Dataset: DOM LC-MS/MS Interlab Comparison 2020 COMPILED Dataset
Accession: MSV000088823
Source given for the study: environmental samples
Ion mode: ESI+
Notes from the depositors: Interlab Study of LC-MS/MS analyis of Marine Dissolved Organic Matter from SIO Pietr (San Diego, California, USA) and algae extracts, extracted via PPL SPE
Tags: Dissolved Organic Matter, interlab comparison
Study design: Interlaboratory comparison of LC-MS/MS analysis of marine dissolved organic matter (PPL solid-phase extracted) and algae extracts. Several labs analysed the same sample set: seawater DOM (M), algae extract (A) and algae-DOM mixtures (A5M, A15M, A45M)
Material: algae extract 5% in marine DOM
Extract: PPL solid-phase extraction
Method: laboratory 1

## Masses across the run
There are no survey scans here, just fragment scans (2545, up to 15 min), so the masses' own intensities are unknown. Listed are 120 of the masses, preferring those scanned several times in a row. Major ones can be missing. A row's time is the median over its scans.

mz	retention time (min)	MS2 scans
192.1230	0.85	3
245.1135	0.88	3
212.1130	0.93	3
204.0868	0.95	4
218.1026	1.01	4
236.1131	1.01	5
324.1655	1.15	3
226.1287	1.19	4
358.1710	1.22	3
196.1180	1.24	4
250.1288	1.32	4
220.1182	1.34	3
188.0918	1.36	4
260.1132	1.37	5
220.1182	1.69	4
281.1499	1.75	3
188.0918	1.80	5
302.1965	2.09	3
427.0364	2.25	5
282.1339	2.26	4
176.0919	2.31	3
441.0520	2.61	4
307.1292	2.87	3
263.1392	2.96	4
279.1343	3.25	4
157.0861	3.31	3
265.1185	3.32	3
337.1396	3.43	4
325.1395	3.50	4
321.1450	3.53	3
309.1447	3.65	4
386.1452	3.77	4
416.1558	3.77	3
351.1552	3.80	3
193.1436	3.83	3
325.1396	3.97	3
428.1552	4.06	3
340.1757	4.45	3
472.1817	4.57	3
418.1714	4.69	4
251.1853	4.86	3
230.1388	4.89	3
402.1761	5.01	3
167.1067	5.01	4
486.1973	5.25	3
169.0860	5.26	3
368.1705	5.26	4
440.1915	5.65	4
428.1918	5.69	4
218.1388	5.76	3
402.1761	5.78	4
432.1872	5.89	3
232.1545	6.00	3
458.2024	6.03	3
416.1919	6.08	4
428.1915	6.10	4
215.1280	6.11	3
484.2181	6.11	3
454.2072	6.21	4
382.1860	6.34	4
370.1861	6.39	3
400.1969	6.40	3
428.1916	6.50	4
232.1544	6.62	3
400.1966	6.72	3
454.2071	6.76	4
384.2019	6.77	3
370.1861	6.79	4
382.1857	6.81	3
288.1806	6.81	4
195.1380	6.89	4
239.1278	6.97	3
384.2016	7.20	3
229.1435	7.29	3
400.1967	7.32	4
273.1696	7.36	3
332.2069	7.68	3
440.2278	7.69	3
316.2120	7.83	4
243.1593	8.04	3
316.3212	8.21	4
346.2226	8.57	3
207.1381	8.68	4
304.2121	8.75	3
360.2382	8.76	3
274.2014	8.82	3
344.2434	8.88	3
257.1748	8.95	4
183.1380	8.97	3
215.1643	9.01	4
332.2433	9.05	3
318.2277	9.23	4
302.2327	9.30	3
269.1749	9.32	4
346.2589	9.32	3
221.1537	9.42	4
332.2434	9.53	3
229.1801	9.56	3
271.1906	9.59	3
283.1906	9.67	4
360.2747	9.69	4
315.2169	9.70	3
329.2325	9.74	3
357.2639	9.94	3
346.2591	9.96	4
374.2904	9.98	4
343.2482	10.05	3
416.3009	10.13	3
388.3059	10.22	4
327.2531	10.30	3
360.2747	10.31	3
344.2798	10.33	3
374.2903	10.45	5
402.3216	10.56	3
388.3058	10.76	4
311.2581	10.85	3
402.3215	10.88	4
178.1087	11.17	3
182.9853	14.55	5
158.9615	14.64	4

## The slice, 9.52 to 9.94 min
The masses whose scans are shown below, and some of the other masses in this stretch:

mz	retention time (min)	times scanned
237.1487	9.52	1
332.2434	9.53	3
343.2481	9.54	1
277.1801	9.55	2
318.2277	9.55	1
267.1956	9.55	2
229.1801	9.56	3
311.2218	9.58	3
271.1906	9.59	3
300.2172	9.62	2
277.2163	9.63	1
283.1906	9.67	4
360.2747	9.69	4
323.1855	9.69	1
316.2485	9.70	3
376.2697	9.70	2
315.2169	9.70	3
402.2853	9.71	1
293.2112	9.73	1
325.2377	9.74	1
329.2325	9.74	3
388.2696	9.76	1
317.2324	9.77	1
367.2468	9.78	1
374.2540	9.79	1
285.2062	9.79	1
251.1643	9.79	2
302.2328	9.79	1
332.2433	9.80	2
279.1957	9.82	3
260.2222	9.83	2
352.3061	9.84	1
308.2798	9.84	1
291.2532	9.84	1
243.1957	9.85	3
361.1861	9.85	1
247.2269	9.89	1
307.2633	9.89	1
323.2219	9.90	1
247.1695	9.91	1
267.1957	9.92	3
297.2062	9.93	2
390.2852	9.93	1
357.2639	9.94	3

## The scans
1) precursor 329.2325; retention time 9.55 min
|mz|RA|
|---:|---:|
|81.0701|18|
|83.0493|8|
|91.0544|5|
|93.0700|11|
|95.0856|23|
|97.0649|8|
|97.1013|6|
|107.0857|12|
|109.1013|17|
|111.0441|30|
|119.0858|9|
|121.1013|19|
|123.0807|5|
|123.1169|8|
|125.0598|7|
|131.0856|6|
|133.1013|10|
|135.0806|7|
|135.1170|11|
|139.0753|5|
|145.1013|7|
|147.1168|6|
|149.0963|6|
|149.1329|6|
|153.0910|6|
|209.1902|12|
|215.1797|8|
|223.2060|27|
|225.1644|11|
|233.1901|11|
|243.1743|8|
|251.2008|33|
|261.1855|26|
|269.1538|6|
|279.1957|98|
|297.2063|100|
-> Likely formula C18H32O5 ([M+H]+, ion C18H33O5+).

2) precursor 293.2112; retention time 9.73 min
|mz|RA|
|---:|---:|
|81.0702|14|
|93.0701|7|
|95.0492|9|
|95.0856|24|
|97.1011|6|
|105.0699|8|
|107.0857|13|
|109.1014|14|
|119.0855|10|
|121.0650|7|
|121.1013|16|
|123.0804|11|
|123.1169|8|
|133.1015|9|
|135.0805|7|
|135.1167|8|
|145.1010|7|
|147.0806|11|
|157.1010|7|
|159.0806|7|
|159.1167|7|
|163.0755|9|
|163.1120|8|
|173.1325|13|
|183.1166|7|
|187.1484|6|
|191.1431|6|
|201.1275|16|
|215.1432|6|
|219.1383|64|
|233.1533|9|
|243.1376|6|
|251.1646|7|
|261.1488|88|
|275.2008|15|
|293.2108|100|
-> Mass differences fit H2O to 275.2008. The ion is C18H29O3+.

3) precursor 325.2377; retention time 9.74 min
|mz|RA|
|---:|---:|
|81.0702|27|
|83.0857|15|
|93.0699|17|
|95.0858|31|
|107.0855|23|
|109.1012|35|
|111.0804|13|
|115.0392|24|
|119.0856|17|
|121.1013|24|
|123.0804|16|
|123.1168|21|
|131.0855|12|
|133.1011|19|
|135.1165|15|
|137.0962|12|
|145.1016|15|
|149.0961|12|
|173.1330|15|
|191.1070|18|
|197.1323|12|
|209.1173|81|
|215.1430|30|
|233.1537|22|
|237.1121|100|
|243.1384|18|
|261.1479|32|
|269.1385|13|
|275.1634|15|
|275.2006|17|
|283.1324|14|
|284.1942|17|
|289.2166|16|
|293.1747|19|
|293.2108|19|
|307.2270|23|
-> Mass differences fit H2O to 307.2270, CH4O to 293.2108, 2 H2O to 289.2166. Likely formula C19H32O4 ([M+H]+, ion C19H33O4+).

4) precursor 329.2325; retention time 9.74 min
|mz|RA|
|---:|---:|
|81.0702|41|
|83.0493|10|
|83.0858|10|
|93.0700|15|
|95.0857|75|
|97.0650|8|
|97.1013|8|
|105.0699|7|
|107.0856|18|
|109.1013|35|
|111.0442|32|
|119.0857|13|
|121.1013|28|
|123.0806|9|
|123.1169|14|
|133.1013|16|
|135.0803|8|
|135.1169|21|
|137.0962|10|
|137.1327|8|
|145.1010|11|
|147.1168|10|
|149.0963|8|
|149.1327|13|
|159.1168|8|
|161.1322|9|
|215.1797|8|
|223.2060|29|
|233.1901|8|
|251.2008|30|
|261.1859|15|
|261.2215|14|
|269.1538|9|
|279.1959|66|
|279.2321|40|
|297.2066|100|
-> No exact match. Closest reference: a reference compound, O=C(O)CCCCCCCCCCC(=O)CCCCC(=O)O ([M+H]+ 315.2166), shifted by +14.0157 (+CH2). 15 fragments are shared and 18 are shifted. Likely C18H32O5, observed as [M+H]+. The formula is firmer than the structure.

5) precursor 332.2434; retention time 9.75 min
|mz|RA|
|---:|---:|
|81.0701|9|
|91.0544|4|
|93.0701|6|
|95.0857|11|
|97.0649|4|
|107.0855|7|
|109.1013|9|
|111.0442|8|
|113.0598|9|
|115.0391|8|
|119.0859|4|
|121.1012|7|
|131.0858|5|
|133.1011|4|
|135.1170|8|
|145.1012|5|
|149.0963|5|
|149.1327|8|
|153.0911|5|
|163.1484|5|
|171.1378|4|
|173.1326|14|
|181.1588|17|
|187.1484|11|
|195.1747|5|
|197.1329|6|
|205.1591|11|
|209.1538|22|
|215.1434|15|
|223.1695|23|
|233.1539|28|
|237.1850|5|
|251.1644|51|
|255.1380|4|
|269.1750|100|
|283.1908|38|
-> Likely formula C17H30O5 ([M+NH4]+, ion C17H34NO5+).

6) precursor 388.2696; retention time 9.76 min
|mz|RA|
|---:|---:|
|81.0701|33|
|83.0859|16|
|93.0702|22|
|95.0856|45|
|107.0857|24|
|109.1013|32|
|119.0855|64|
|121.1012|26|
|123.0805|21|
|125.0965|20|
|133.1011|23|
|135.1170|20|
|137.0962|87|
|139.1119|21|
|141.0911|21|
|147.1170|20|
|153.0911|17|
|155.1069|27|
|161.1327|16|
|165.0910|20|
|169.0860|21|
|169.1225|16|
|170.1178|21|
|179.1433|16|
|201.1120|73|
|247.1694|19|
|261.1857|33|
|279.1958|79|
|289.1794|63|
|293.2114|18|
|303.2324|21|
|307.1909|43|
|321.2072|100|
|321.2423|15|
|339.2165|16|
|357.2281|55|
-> The ion is C20H38NO6+.

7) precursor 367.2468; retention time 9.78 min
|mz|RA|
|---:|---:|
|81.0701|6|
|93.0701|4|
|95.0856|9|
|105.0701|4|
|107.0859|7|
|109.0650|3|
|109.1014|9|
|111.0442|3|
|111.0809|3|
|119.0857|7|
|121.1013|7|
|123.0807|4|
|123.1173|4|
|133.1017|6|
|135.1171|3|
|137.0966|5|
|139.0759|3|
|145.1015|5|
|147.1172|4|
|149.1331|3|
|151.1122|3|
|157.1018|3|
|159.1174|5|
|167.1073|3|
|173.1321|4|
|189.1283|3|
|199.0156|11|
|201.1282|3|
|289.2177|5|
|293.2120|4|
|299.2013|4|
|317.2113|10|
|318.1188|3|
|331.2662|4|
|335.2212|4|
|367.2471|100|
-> Mass differences fit CH4O to 335.2212. Best ion formula, uncertain: C21H35O5+.

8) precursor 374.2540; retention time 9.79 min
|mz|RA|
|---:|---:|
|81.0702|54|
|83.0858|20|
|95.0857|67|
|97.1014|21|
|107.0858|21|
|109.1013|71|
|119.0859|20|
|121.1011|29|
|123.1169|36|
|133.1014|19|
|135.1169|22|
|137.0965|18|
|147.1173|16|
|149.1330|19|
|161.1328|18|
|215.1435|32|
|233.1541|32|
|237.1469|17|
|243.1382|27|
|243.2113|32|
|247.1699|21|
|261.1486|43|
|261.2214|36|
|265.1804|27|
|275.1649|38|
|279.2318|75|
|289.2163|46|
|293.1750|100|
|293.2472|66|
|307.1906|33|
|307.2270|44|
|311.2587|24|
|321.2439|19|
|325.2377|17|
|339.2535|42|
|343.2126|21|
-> Likely formula C19H32O6 ([M+NH4]+, ion C19H36NO6+).

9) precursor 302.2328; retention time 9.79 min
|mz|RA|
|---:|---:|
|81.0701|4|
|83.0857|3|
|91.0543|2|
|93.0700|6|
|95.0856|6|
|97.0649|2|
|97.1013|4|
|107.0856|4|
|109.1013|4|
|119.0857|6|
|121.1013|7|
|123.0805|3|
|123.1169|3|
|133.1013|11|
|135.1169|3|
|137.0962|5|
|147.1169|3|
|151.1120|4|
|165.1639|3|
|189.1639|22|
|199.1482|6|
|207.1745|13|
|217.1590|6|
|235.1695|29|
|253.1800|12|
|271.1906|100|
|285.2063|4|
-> The ion is C16H32NO4+.

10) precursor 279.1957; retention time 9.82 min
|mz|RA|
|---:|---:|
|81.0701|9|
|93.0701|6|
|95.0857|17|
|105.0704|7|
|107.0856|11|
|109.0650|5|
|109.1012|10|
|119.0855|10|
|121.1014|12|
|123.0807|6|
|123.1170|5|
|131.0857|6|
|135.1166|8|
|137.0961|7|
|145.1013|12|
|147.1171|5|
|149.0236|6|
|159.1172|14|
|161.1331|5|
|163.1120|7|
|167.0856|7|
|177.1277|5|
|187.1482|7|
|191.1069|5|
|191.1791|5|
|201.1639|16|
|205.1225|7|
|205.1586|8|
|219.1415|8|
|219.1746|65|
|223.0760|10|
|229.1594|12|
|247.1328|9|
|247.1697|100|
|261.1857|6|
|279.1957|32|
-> The ion is C17H27O3+.

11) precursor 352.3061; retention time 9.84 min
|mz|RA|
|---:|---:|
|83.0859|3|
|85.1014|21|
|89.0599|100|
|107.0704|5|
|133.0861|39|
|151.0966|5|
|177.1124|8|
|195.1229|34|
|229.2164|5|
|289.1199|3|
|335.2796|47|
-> Likely formula C18H38O5 ([M+NH4]+, ion C18H42NO5+).
Candidates for C18H38O5 [M+NH4]+, with the chance of each: 2-[2-[2-(2-decoxyethoxy)ethoxy]ethoxy]ethanol, CCCCCCCCCCOCCOCCOCCOCCO: 0.37 | 2-[2-[2-[2-(8-methylnonoxy)ethoxy]ethoxy]ethoxy]ethanol, CC(C)CCCCCCCOCCOCCOCCOCCO: 0.05 | something else: 0.58

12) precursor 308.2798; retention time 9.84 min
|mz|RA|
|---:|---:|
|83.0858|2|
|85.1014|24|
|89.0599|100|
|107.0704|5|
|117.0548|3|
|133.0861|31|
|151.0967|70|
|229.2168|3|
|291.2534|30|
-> Likely formula C16H34O4 ([M+NH4]+, ion C16H38NO4+).
Candidates for C16H34O4 [M+NH4]+, with the chance of each: 2-[2-(2-decoxyethoxy)ethoxy]ethanol, CCCCCCCCCCOCCOCCOCCO: 0.55 | 2-[2-[2-(8-methylnonoxy)ethoxy]ethoxy]ethanol, CC(C)CCCCCCCOCCOCCOCCO: 0.11 | something else: 0.34

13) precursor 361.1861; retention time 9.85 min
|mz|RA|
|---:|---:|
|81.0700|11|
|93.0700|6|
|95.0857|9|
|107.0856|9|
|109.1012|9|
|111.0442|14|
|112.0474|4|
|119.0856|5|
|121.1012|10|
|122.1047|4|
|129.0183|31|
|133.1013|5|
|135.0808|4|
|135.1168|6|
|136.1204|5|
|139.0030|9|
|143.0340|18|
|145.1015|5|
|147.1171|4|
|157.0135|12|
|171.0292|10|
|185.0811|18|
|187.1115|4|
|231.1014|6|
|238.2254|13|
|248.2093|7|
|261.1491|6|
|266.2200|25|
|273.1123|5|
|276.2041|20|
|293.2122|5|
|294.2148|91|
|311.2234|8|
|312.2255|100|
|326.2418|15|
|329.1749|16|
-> Fragments with one fitting formula: 157.0135 C6H5O5+, 143.0340 C6H7O4+, 129.0183 C5H5O4+, 111.0442 C6H7O2+, 81.0700 C6H9+.

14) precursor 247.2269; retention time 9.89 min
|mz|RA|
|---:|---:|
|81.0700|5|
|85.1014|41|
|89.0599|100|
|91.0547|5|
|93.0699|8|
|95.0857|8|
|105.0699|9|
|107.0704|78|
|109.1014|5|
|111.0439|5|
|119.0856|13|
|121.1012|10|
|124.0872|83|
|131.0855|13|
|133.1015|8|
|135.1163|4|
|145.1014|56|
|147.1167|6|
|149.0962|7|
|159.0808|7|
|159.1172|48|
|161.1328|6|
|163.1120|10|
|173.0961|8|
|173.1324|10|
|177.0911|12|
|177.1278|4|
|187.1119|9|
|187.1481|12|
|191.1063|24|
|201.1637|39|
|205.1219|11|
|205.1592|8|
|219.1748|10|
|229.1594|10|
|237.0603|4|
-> Likely formula C14H30O3 ([M+H]+, ion C14H31O3+).

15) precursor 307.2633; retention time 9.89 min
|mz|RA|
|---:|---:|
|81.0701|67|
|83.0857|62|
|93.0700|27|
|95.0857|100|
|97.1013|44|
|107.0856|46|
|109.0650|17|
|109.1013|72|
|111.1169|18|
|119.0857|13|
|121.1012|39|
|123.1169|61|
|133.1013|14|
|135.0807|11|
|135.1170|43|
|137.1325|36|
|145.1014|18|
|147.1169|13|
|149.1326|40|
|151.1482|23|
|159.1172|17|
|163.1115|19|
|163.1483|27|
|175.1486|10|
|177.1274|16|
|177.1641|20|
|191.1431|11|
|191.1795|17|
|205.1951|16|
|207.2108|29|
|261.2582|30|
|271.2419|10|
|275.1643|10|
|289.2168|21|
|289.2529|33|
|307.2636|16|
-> The ion is C20H35O2+.

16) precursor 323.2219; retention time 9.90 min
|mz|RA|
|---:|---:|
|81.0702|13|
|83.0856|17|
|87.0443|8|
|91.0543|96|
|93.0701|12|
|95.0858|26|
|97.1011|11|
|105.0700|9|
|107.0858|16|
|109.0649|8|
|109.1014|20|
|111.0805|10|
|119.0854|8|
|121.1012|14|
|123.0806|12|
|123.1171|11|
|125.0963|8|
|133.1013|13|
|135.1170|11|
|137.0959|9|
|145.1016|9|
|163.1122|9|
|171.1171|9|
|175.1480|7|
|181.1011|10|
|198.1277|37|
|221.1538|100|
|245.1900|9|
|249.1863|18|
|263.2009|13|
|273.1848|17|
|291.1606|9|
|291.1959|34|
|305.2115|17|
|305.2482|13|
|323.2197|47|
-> The ion is C19H31O4+.

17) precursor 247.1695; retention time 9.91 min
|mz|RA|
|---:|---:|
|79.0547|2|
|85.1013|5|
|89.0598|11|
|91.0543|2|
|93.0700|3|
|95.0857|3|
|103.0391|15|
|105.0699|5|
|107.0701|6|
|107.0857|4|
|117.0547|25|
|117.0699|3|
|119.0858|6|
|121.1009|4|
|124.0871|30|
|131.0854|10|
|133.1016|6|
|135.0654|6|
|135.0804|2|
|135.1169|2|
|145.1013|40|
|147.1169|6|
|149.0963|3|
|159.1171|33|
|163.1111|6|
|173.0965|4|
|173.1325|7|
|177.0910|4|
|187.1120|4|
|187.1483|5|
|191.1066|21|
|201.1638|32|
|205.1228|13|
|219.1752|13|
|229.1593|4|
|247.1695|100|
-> The ion is C16H23O2+.

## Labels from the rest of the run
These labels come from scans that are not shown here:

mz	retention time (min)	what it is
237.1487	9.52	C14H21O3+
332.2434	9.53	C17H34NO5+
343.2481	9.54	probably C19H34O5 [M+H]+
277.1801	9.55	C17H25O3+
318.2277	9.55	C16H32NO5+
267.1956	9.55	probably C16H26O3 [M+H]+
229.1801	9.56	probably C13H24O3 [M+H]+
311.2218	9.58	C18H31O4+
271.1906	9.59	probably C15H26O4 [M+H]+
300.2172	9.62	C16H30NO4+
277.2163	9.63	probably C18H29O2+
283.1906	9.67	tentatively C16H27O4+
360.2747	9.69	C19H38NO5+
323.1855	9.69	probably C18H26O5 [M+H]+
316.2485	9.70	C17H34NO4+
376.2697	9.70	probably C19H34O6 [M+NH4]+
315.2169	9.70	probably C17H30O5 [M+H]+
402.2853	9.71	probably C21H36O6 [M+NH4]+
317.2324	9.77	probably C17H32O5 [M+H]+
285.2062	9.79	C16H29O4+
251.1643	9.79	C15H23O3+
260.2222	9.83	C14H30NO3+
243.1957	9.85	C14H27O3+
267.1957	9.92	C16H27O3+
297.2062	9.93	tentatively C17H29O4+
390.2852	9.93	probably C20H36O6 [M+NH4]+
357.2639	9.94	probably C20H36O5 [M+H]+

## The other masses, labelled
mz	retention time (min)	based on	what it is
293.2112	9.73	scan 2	C18H29O3+
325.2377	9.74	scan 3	probably C19H32O4 [M+H]+
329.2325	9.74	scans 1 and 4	probably C18H32O5 [M+H]+
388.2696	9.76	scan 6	C20H38NO6+
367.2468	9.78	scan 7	tentatively C21H35O5+
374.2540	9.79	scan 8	probably C19H32O6 [M+NH4]+
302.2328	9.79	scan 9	C16H32NO4+
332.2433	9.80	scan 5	probably C17H30O5 [M+NH4]+
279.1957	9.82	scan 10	C17H27O3+
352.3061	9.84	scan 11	probably C18H38O5 [M+NH4]+
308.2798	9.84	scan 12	probably C16H34O4 [M+NH4]+
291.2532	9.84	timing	probably [M+H]+ of the molecule that gives 308.2798 (C16H34O4)
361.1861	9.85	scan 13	unlabelled
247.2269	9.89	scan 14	probably C14H30O3 [M+H]+
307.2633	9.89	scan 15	C20H35O2+
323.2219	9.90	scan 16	C19H31O4+
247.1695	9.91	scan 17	C16H23O2+

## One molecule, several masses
- At 9.84 min, 2 masses probably come from one molecule, C16H34O4: 308.2798 [M+NH4]+ and 291.2532 [M+H]+.